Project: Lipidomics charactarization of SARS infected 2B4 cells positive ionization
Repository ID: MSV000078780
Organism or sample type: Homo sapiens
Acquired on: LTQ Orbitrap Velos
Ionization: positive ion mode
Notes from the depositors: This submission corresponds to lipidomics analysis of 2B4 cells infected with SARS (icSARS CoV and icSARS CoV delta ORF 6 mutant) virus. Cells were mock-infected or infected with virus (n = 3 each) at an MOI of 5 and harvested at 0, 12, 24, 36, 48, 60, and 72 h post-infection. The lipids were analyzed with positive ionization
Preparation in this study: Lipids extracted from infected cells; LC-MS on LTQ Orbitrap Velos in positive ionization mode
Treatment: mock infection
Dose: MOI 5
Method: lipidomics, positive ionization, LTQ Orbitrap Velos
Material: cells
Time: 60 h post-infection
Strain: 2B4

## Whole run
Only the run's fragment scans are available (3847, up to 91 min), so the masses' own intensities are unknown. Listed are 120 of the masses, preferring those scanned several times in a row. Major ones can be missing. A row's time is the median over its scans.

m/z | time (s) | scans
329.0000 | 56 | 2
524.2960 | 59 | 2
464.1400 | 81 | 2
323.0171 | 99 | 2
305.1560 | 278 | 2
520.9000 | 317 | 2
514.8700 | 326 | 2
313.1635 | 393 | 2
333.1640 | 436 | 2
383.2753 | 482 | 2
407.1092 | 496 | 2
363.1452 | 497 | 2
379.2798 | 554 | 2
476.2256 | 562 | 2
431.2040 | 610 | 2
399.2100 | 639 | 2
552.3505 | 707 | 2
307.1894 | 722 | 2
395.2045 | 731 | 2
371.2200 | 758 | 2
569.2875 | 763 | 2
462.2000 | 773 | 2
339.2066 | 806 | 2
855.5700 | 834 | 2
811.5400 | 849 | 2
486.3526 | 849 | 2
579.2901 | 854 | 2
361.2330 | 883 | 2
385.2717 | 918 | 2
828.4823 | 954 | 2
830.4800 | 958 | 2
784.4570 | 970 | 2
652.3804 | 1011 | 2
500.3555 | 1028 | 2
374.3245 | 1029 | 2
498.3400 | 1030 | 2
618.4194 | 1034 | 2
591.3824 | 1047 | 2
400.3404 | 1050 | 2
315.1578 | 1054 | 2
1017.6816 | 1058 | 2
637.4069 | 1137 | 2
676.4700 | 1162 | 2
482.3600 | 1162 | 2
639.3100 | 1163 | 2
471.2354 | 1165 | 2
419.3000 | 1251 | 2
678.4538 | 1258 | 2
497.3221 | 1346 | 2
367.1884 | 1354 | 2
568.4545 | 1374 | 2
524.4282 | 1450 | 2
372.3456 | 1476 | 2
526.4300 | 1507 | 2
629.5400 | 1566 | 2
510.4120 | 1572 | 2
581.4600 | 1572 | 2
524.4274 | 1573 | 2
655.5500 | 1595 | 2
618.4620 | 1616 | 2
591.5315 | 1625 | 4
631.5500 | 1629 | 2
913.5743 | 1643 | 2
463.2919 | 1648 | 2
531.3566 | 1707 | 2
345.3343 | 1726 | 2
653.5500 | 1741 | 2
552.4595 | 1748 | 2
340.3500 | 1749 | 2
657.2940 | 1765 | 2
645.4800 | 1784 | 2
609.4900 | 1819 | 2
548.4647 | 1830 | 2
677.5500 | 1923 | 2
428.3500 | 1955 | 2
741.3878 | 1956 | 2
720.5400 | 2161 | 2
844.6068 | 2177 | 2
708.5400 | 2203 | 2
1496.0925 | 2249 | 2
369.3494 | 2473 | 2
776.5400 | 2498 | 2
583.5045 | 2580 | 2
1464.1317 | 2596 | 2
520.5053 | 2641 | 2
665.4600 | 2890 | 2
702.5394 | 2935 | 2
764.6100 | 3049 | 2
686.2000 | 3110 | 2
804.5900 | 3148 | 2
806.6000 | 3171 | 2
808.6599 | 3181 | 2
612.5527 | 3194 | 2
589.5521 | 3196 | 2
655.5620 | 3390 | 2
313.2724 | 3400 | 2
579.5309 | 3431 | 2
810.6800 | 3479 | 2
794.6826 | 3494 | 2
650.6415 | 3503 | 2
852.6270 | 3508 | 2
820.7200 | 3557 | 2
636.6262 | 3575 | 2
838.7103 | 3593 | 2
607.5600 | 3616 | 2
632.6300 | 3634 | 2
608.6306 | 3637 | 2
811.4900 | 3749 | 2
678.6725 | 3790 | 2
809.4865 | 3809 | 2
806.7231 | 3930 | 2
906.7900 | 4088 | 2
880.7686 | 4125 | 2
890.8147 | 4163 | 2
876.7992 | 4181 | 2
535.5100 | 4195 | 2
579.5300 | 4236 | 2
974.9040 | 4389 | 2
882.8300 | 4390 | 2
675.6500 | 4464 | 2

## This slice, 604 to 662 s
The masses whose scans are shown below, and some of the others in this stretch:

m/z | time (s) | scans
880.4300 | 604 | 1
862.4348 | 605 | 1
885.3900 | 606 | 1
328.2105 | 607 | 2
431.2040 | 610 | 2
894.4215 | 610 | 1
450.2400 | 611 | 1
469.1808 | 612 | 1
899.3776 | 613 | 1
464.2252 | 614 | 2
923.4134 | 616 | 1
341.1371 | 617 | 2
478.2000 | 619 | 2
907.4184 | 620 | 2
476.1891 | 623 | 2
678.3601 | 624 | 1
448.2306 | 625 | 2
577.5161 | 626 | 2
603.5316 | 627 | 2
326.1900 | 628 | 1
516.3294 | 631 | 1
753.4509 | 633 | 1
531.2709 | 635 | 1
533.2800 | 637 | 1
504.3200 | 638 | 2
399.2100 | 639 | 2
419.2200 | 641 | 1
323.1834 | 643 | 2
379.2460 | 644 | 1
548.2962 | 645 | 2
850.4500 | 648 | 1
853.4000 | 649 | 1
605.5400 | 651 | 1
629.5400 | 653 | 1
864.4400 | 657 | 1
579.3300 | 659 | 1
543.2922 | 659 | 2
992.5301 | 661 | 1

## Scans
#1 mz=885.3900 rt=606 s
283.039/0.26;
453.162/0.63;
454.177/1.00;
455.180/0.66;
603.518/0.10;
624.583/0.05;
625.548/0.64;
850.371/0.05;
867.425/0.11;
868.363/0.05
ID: Ion formula probably C48H60NaO14+. What was isolated is the M+2 isotope of that ion. Estimated probability 0.57.

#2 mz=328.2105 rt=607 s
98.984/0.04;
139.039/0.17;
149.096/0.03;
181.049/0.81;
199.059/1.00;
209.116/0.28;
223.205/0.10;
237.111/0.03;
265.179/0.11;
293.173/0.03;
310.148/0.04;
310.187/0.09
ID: Likely formula C17H26O5 ([M+NH4]+, ion C17H30NO5+). Estimated probability 0.88.
Assigned peaks:
265.179 C16H25O3+
223.205 C15H27O+
209.116 C12H17O3+
199.059 C9H11O5+
139.039 C7H7O3+

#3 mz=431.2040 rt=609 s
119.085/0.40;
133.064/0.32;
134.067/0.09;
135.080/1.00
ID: Tentative formulas, best first: C24H31O7+, score 0.73. If right, neutral C24H30O7, [M+H]+. Under C24H31O7+: fragments: 135.080 C9H11O+, 133.064 C9H9O+, 119.085 C9H11+.

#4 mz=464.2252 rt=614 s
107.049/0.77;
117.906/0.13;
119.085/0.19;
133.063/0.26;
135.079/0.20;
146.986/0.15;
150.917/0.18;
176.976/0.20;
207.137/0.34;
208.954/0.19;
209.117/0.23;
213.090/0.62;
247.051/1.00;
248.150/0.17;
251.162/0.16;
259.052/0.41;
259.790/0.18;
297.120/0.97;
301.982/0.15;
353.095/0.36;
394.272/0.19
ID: Ion formula probably C24H34NO8+. This ion alone may not settle the call.

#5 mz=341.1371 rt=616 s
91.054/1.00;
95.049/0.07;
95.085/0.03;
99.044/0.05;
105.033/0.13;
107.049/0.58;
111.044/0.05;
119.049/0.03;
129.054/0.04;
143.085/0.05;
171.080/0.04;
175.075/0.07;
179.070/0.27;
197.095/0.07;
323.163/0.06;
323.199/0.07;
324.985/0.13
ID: Likely formula C20H20O5 ([M+H]+, ion C20H21O5+). Estimated probability 0.98.
Assigned peaks:
197.095 C14H13O+
179.070 C10H11O3+
175.075 C11H11O2+
143.085 C11H11+
111.044 C6H7O2+
107.049 C7H7O+
105.033 C7H5O+
99.044 C5H7O2+
95.049 C6H7O+
91.054 C7H7+

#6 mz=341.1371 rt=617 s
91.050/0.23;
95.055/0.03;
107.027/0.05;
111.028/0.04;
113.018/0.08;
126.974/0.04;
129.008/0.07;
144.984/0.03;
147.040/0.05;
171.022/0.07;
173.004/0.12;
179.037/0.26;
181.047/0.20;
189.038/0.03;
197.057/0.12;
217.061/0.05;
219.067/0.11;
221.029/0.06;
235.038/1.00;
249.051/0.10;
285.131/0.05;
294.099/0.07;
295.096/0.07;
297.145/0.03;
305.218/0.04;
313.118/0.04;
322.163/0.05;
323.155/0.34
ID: Ion formula C20H21O5+; adduct and structure open. This scan alone may not settle the call. Some main peaks are unassigned, so the spectrum may be mixed.

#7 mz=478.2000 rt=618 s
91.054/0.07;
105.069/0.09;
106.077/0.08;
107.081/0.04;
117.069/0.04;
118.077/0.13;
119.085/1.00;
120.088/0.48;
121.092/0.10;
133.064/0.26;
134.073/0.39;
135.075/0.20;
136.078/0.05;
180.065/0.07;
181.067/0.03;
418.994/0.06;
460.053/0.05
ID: Low-mass fragments fit 119.085 C9H11+, 105.069 C8H9+, 91.054 C7H7+.

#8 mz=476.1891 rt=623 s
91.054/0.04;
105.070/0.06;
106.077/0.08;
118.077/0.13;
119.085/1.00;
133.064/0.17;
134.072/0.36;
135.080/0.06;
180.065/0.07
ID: Ion formula probably C24H30NO9+. This scan alone may not settle the call. Estimated probability 0.78.
Assigned peaks:
180.065 C9H10NO3+
135.080 C9H11O+
134.072 C9H10O+•
133.064 C9H9O+
119.085 C9H11+
118.077 C9H10+•
105.070 C8H9+

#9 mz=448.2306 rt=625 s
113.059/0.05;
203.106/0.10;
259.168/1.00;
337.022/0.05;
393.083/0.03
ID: Ion formula probably C24H34NO7+. Estimated probability 0.51.
Assigned peaks:
259.168 C17H23O2+
203.106 C13H15O2+
113.059 C6H9O2+

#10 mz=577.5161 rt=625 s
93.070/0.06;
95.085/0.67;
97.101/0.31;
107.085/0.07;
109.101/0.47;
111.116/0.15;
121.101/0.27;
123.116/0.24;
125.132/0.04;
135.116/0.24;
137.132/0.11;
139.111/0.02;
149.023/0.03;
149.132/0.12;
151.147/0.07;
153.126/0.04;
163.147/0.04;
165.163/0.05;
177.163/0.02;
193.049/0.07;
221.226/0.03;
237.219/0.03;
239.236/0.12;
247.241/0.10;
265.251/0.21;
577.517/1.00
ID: Ion formula C37H69O4+; adduct and structure open. Estimated probability 1.00.
Assigned peaks:
577.517 C37H69O4+ (precursor)
265.251 C18H33O+
247.241 C18H31+
239.236 C16H31O+
221.226 C16H29+
165.163 C12H21+
163.147 C12H19+
153.126 C10H17O+
151.147 C11H19+
149.132 C11H17+
137.132 C10H17+
135.116 C10H15+
125.132 C9H17+
123.116 C9H15+
121.101 C9H13+
111.116 C8H15+
109.101 C8H13+
107.085 C8H11+
97.101 C7H13+
95.085 C7H11+
93.070 C7H9+

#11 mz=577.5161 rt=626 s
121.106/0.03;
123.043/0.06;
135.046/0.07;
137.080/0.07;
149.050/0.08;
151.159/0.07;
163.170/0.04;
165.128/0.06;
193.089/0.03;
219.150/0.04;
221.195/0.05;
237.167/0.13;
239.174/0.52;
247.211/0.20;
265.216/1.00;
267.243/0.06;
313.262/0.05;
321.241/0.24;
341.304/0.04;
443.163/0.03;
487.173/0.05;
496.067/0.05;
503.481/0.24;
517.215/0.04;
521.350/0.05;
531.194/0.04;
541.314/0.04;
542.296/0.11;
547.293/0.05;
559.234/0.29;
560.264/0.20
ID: Ion formula probably C37H69O4+. Estimated probability 0.53.
Assigned peaks:
503.481 C34H63O2+
341.304 C21H41O3+
321.241 C20H33O3+
265.216 C17H29O2+
137.080 C5H13O4+
123.043 C7H7O2+

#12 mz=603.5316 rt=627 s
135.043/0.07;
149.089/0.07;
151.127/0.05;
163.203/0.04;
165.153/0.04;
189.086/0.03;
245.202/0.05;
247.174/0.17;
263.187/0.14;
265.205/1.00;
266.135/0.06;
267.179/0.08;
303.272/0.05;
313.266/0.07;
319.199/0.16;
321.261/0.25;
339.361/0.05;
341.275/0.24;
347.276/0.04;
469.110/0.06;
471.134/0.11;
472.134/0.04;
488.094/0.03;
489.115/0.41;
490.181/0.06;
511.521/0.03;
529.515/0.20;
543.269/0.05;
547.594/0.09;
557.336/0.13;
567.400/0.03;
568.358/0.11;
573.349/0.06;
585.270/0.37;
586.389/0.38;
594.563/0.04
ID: Ion formula C39H71O4+; adduct and structure open. This scan alone may not settle the call. Some main peaks are unassigned, so the spectrum may be mixed.

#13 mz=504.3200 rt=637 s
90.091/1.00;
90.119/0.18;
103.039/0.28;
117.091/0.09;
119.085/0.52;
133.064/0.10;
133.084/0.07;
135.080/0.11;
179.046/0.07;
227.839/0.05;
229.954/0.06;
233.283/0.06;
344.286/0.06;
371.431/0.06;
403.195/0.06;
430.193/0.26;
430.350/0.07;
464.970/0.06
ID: Tentative formulas, best first: C31H42N3O3+, score 0.22. Low-mass fragments fit 135.080 C9H11O+, 119.085 C9H11+, 117.091 C6H13O2+, 103.039 C4H7O3+, 90.091 C4H12NO+.

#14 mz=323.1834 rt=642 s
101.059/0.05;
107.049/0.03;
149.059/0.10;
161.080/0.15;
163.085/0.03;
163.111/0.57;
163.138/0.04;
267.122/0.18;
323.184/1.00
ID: Ion formula probably C18H27O5+. Estimated probability 0.60.
Assigned peaks:
323.184 C18H27O5+ (precursor)
267.122 C14H19O5+
163.111 C11H15O+
161.080 C7H13O4+
149.059 C9H9O2+
107.049 C7H7O+
101.059 C5H9O2+
Possible structures for C18H26O5 [M+H]+ (probability):
CC(C)(C)c1cc(CCC(=O)OCC2(CO)COC2)ccc1O (in silico), p=0.14
none of these, p=0.86

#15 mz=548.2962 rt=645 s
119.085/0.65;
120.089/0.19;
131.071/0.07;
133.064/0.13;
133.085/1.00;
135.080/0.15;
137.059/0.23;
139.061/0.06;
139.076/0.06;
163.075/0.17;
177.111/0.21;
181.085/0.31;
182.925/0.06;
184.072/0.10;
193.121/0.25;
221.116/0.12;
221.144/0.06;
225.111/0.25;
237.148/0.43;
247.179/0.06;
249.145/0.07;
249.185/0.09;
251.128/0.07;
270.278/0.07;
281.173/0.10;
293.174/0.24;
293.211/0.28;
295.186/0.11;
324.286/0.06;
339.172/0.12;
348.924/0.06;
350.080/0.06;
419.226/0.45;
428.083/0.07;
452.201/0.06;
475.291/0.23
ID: Low-mass fragments fit 133.085 C6H13O3+, 119.085 C9H11+. Possible markers: 133.085 (polyethylene glycol unit).

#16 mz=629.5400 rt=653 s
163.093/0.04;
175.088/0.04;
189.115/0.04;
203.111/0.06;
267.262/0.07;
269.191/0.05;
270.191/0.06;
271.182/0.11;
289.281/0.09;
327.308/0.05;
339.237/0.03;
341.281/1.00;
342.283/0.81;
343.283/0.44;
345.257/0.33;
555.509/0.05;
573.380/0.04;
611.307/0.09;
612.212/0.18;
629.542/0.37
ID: Ion formula probably C41H71O4+. What was isolated is the M+2 isotope of that ion. Estimated probability 0.53.

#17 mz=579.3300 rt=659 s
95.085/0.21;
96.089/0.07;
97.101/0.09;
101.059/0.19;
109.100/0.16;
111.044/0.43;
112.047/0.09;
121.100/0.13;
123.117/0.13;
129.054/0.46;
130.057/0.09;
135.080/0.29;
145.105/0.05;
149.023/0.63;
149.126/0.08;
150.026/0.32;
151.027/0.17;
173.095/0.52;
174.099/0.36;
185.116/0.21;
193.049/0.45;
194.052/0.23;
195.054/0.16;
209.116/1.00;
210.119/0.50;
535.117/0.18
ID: Low-mass fragments fit 135.080 C9H11O+, 129.054 C6H9O3+, 123.117 C9H15+, 121.100 C9H13+, 111.044 C6H7O2+, 109.100 C8H13+, 101.059 C5H9O2+, 97.101 C7H13+, 95.085 C7H11+.

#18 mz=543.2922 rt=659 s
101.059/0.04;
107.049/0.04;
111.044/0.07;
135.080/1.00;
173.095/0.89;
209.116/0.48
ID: Ion formula probably C31H43O8+. Estimated probability 0.70.
Assigned peaks:
209.116 C12H17O3+
173.095 C12H13O+
135.080 C9H11O+
111.044 C6H7O2+

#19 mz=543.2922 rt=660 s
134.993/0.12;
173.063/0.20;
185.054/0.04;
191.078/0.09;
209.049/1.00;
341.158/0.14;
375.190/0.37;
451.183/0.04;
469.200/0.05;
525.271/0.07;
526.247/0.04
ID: Ion formula probably C31H43O8+. This scan alone may not settle the call. Some main peaks are unassigned, so the spectrum may be mixed.

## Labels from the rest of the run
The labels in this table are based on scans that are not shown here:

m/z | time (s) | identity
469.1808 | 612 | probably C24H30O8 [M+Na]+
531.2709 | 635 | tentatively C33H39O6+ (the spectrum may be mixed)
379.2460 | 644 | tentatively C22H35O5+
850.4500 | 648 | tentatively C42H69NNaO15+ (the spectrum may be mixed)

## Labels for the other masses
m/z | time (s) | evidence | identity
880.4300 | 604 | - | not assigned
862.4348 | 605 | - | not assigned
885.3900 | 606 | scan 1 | perhaps an isotope peak of C48H60NaO14+
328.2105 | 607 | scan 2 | probably C17H26O5 [M+NH4]+
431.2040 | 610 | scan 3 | not assigned
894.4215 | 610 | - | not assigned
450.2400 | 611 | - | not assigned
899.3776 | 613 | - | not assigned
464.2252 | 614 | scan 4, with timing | probably [M+NH4]+ of the molecule that gives 469.1808 (C24H30O8)
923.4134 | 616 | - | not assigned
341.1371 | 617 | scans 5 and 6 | probably C20H20O5 [M+H]+
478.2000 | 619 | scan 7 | not assigned
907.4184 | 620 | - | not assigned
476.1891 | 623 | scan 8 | tentatively C24H30NO9+
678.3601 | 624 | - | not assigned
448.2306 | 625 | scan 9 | tentatively C24H34NO7+
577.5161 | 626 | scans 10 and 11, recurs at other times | C37H69O4+ (perhaps background, or a peak's tail)
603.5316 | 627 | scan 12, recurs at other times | probably C39H71O4+ (the spectrum may be mixed) (perhaps background, or a peak's tail)
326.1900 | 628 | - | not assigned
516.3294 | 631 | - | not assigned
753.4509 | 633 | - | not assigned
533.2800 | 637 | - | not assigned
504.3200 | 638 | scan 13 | not assigned
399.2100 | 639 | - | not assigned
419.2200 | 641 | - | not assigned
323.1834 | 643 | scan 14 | tentatively C18H27O5+
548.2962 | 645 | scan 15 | not assigned
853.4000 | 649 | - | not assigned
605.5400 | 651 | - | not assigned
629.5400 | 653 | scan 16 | perhaps an isotope peak of C41H71O4+
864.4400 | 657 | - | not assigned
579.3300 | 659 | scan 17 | not assigned
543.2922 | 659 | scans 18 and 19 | tentatively C31H43O8+
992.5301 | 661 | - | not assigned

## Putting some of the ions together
- At 612 s, 2 masses probably come from one molecule, C24H30O8: 469.1808 [M+Na]+ and 464.2252 [M+NH4]+.